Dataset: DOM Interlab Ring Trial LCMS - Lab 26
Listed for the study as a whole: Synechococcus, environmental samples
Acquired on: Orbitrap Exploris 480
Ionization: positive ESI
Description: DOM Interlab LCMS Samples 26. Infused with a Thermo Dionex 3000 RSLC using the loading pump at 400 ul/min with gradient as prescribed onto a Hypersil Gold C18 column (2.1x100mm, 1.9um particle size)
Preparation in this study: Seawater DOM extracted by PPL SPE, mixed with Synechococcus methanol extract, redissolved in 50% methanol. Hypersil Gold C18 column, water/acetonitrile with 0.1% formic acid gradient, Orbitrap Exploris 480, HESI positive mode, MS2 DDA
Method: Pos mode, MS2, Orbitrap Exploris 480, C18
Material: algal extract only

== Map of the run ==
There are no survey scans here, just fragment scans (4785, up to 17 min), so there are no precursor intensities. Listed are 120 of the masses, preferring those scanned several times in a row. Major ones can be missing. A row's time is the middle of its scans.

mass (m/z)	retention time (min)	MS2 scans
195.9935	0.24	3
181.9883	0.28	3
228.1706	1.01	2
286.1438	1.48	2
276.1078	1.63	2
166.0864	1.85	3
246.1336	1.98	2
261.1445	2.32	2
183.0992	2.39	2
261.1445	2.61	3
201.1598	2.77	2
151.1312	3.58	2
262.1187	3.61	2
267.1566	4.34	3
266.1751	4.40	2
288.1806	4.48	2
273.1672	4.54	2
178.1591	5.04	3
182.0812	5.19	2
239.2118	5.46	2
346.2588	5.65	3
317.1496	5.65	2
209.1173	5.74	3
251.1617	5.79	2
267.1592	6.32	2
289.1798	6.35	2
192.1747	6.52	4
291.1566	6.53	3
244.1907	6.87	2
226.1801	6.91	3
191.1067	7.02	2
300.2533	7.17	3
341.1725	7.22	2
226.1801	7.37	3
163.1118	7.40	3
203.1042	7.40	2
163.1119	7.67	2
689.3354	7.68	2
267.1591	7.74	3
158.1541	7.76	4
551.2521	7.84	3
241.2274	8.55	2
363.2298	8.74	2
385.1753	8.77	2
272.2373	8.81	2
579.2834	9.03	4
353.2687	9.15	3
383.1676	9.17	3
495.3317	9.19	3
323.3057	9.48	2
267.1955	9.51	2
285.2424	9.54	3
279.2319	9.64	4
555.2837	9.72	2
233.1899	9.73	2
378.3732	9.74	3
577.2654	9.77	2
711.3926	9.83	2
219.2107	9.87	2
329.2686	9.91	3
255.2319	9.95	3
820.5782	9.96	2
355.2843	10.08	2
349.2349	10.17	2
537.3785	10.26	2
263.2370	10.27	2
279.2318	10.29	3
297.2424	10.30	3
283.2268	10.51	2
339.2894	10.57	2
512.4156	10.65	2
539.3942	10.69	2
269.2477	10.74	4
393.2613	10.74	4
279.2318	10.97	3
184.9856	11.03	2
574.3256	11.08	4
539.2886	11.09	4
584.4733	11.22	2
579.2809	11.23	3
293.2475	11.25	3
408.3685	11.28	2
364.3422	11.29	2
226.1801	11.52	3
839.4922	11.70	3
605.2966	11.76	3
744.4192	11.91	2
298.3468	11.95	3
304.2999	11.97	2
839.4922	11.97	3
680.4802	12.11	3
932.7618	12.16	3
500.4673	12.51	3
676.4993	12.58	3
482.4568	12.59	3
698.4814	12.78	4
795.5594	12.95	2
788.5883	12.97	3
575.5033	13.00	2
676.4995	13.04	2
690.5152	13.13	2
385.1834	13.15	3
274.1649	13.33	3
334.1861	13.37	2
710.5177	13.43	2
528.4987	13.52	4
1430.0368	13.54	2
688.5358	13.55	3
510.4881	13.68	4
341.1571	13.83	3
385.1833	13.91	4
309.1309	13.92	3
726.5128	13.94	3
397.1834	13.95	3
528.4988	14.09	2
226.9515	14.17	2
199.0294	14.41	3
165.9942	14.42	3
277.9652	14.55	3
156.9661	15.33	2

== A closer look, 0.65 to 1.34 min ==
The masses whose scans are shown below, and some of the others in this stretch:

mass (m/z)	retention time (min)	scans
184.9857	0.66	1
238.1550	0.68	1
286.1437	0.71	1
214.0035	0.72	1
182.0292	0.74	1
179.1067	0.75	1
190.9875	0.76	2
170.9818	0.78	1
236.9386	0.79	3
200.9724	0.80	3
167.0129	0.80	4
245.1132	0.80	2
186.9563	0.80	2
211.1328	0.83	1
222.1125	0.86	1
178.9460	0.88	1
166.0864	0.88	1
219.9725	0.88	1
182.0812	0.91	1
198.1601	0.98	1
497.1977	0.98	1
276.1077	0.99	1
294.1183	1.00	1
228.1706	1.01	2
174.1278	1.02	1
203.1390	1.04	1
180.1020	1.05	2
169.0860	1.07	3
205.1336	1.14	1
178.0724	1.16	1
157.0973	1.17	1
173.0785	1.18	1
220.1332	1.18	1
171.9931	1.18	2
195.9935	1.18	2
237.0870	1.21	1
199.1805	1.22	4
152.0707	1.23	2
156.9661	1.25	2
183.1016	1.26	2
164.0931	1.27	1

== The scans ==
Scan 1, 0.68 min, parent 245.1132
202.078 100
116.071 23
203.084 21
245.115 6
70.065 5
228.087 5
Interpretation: Losses from the precursor: C5H7NO3 to 116.071. Ion formula C10H17N2O5+; adduct and structure open. Another ion of the same compound would help confirm this. Much of the strong signal is not assigned to this ion.

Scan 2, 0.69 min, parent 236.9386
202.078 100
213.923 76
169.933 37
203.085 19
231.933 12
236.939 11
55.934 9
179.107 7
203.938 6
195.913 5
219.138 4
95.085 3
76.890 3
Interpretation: Likely inorganic or metal-containing ion. Estimated probability 0.80.

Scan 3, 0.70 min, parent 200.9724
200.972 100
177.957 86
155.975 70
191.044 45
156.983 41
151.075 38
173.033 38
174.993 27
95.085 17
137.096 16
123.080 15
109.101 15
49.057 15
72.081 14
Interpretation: Likely iron adduct ion: FeC5H7NO4+. Estimated probability 0.69.

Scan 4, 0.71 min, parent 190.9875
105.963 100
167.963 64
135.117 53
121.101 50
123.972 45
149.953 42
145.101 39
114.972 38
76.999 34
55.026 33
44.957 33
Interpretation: Likely inorganic or metal-containing ion. A better scan would help confirm this. Estimated probability 0.78.

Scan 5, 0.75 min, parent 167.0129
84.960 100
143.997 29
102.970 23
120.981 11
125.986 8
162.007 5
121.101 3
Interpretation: Likely inorganic or metal-containing ion. Estimated probability 0.80.

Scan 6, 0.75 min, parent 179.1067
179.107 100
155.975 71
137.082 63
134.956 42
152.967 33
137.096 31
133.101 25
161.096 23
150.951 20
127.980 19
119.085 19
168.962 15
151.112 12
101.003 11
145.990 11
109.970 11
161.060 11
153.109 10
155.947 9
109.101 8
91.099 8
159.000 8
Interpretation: Losses from the precursor: H2O to 161.096, C2H2O to 137.096, CH2O2 to 133.101, C2H4O2 to 119.085. Best ion formula, uncertain: C11H15O2+.

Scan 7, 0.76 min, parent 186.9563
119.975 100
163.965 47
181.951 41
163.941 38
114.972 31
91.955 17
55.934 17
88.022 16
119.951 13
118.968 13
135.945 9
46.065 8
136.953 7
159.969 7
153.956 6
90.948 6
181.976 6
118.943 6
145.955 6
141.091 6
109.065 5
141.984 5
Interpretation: Likely inorganic or metal-containing ion. Estimated probability 0.80.

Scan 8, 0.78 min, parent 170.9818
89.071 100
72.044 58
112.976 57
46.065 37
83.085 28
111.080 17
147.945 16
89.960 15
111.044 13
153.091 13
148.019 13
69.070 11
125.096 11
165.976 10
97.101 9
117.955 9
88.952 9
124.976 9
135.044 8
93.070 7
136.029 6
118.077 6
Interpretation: Not annotated.

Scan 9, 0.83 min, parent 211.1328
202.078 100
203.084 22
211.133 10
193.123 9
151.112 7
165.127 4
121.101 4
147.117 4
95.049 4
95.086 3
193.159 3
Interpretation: Likely formula C12H18O3 ([M+H]+, ion C12H19O3+). Much of the strong signal is not assigned to this ion.

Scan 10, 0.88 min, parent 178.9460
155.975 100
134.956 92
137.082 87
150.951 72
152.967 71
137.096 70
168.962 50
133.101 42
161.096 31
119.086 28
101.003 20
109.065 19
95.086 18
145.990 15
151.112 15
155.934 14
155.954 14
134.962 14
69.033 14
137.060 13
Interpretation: Likely iron adduct ion: FeC3H7O3S+. Estimated probability 0.76.

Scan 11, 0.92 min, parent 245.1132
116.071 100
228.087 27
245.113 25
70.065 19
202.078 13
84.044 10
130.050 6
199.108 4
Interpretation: Losses from the precursor: NH3 to 228.087, C5H7NO3 to 116.071. [M+H]+ of C10H16N2O5; best candidate, uncertain: gamma-Glutamylproline, NC(CCC(=O)N1CCCC1C(=O)O)C(=O)O. Estimated probability 0.62. Likely class: Carboxylic acids and derivatives.
Candidates for C10H16N2O5 [M+H]+, with the chance of each:
gamma-Glutamylproline, NC(CCC(=O)N1CCCC1C(=O)O)C(=O)O, p=0.62
Glu-Pro, NC(CCC(=O)O)C(=O)N1CCCC1C(=O)O, p=0.04
something else, p=0.34

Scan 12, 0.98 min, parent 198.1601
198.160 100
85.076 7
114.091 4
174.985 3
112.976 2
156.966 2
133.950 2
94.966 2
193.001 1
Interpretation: Low-mass fragments fit 114.091 C6H12NO+, 85.076 C4H9N2+.

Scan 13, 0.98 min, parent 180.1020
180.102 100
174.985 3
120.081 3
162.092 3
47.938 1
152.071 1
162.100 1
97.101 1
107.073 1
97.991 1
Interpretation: Losses from the precursor: H2O to 162.092, C2H4 to 152.071, C2H4O2 to 120.081. Likely formula C10H13NO2 ([M+H]+, ion C10H14NO2+). Estimated probability 0.95.
Candidates for C10H13NO2 [M+H]+, with the chance of each:
CC(=O)C=C1NC2CCCC2C1=O, p=0.13
2-(2-ethyl-3-methyl-4-pyridinyl)acetic acid, CCc1nccc(CC(=O)O)c1C, p=0.03
something else, p=0.84

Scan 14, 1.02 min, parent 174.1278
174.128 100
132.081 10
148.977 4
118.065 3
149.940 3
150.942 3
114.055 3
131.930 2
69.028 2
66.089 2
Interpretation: Losses from the precursor: C3H6 to 132.081, C4H8 to 118.065. Likely formula C12H15N ([M+H]+, ion C12H16N+).

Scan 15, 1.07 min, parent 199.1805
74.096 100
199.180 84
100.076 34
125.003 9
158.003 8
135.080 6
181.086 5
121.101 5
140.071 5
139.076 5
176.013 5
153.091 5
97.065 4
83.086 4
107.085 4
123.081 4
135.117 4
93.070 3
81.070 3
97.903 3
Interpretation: Likely formula C11H22N2O ([M+H]+, ion C11H23N2O+). Estimated probability 0.96. Likely class: Organic carbonic acids and derivatives.
Candidates for C11H22N2O [M+H]+, with the chance of each:
3-cyclohexyl-1,1-diethylurea, CCN(CC)C(=O)NC1CCCCC1, p=0.25
3-(cyclopentylmethyl)-1,1-diethylurea, CCN(CC)C(=O)NCC1CCCC1, p=0.06
something else, p=0.69

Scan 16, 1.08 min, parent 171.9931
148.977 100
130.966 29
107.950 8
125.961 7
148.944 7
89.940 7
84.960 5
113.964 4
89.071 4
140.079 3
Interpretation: Likely inorganic or metal-containing ion. Estimated probability 0.80.

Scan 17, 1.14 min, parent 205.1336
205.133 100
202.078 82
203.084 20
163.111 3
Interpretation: Best ion formula, uncertain: C12H17N2O+.

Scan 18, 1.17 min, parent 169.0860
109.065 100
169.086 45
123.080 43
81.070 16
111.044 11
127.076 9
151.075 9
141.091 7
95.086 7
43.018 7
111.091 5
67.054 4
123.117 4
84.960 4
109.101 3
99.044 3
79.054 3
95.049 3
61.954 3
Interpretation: Likely formula C9H12O3 ([M+H]+, ion C9H13O3+). Estimated probability 0.82.
Candidates for C9H12O3 [M+H]+, with the chance of each:
3-methyl-2-(3-oxobutyl)-2H-furan-5-one, CC(=O)CCC1OC(=O)C=C1C, p=0.27
3,5-dimethyl-5-(2-oxopropyl)furan-2-one, CC(=O)CC1(C)C=C(C)C(=O)O1, p=0.14
CC(=O)CCC1=C(C)COC1=O (in silico), p=0.05
something else, p=0.54

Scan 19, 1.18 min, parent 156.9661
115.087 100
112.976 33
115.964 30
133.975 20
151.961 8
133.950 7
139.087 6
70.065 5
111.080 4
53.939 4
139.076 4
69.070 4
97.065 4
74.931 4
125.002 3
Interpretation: Likely inorganic or metal-containing ion. A better scan would help confirm this. Estimated probability 0.78.

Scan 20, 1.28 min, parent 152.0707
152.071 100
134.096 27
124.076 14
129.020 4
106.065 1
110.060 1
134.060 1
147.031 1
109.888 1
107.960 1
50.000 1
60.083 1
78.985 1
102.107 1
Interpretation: Losses from the precursor: CO to 124.076. Best ion formula, uncertain: C8H10NO2+. A better scan would help confirm this.

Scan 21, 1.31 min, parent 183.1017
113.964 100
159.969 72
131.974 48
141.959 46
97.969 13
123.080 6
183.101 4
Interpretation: Likely inorganic or metal-containing ion. Estimated probability 0.80.

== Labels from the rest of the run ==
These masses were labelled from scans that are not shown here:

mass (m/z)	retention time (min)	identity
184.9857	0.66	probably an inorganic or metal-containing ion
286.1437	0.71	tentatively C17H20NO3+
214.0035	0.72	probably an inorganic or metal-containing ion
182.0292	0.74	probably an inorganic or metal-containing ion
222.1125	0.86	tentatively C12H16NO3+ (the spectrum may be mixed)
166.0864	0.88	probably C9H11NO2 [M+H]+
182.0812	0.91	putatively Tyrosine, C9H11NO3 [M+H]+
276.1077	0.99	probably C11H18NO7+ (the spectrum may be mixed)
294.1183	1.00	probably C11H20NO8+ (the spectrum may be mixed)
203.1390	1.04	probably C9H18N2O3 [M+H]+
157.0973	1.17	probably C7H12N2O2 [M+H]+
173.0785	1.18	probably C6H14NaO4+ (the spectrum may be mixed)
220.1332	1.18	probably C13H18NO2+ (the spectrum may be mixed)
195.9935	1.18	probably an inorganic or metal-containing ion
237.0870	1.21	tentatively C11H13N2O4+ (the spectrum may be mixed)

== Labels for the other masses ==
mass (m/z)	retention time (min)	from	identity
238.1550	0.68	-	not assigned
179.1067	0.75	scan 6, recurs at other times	tentatively C11H15O2+ (perhaps background, or a peak's tail)
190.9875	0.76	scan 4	probably an inorganic or metal-containing ion
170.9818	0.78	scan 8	not assigned
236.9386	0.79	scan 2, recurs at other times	probably an inorganic or metal-containing ion (perhaps background, or a peak's tail)
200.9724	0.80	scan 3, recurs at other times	probably an iron adduct ion (perhaps background, or a peak's tail)
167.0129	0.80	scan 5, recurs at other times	probably an inorganic or metal-containing ion (perhaps background, or a peak's tail)
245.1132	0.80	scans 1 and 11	tentatively gamma-Glutamylproline, C10H16N2O5 [M+H]+
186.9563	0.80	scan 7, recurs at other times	probably an inorganic or metal-containing ion (perhaps background, or a peak's tail)
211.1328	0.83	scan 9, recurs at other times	probably C12H18O3 [M+H]+ (the spectrum may be mixed) (perhaps background, or a peak's tail)
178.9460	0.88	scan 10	probably an iron adduct ion
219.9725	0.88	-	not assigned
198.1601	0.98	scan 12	not assigned
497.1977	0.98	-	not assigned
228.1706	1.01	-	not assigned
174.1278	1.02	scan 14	probably C12H15N [M+H]+
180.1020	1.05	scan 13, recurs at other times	probably C10H13NO2 [M+H]+ (perhaps background, or a peak's tail)
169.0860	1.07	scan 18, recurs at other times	probably C9H12O3 [M+H]+ (perhaps background, or a peak's tail)
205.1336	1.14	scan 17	tentatively C12H17N2O+
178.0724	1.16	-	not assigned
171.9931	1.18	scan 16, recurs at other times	probably an inorganic or metal-containing ion (perhaps background, or a peak's tail)
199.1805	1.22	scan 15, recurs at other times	probably C11H22N2O [M+H]+ (perhaps background, or a peak's tail)
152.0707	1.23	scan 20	tentatively C8H10NO2+
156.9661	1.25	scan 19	probably an inorganic or metal-containing ion
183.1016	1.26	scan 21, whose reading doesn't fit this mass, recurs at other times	not assigned (perhaps background, or a peak's tail)
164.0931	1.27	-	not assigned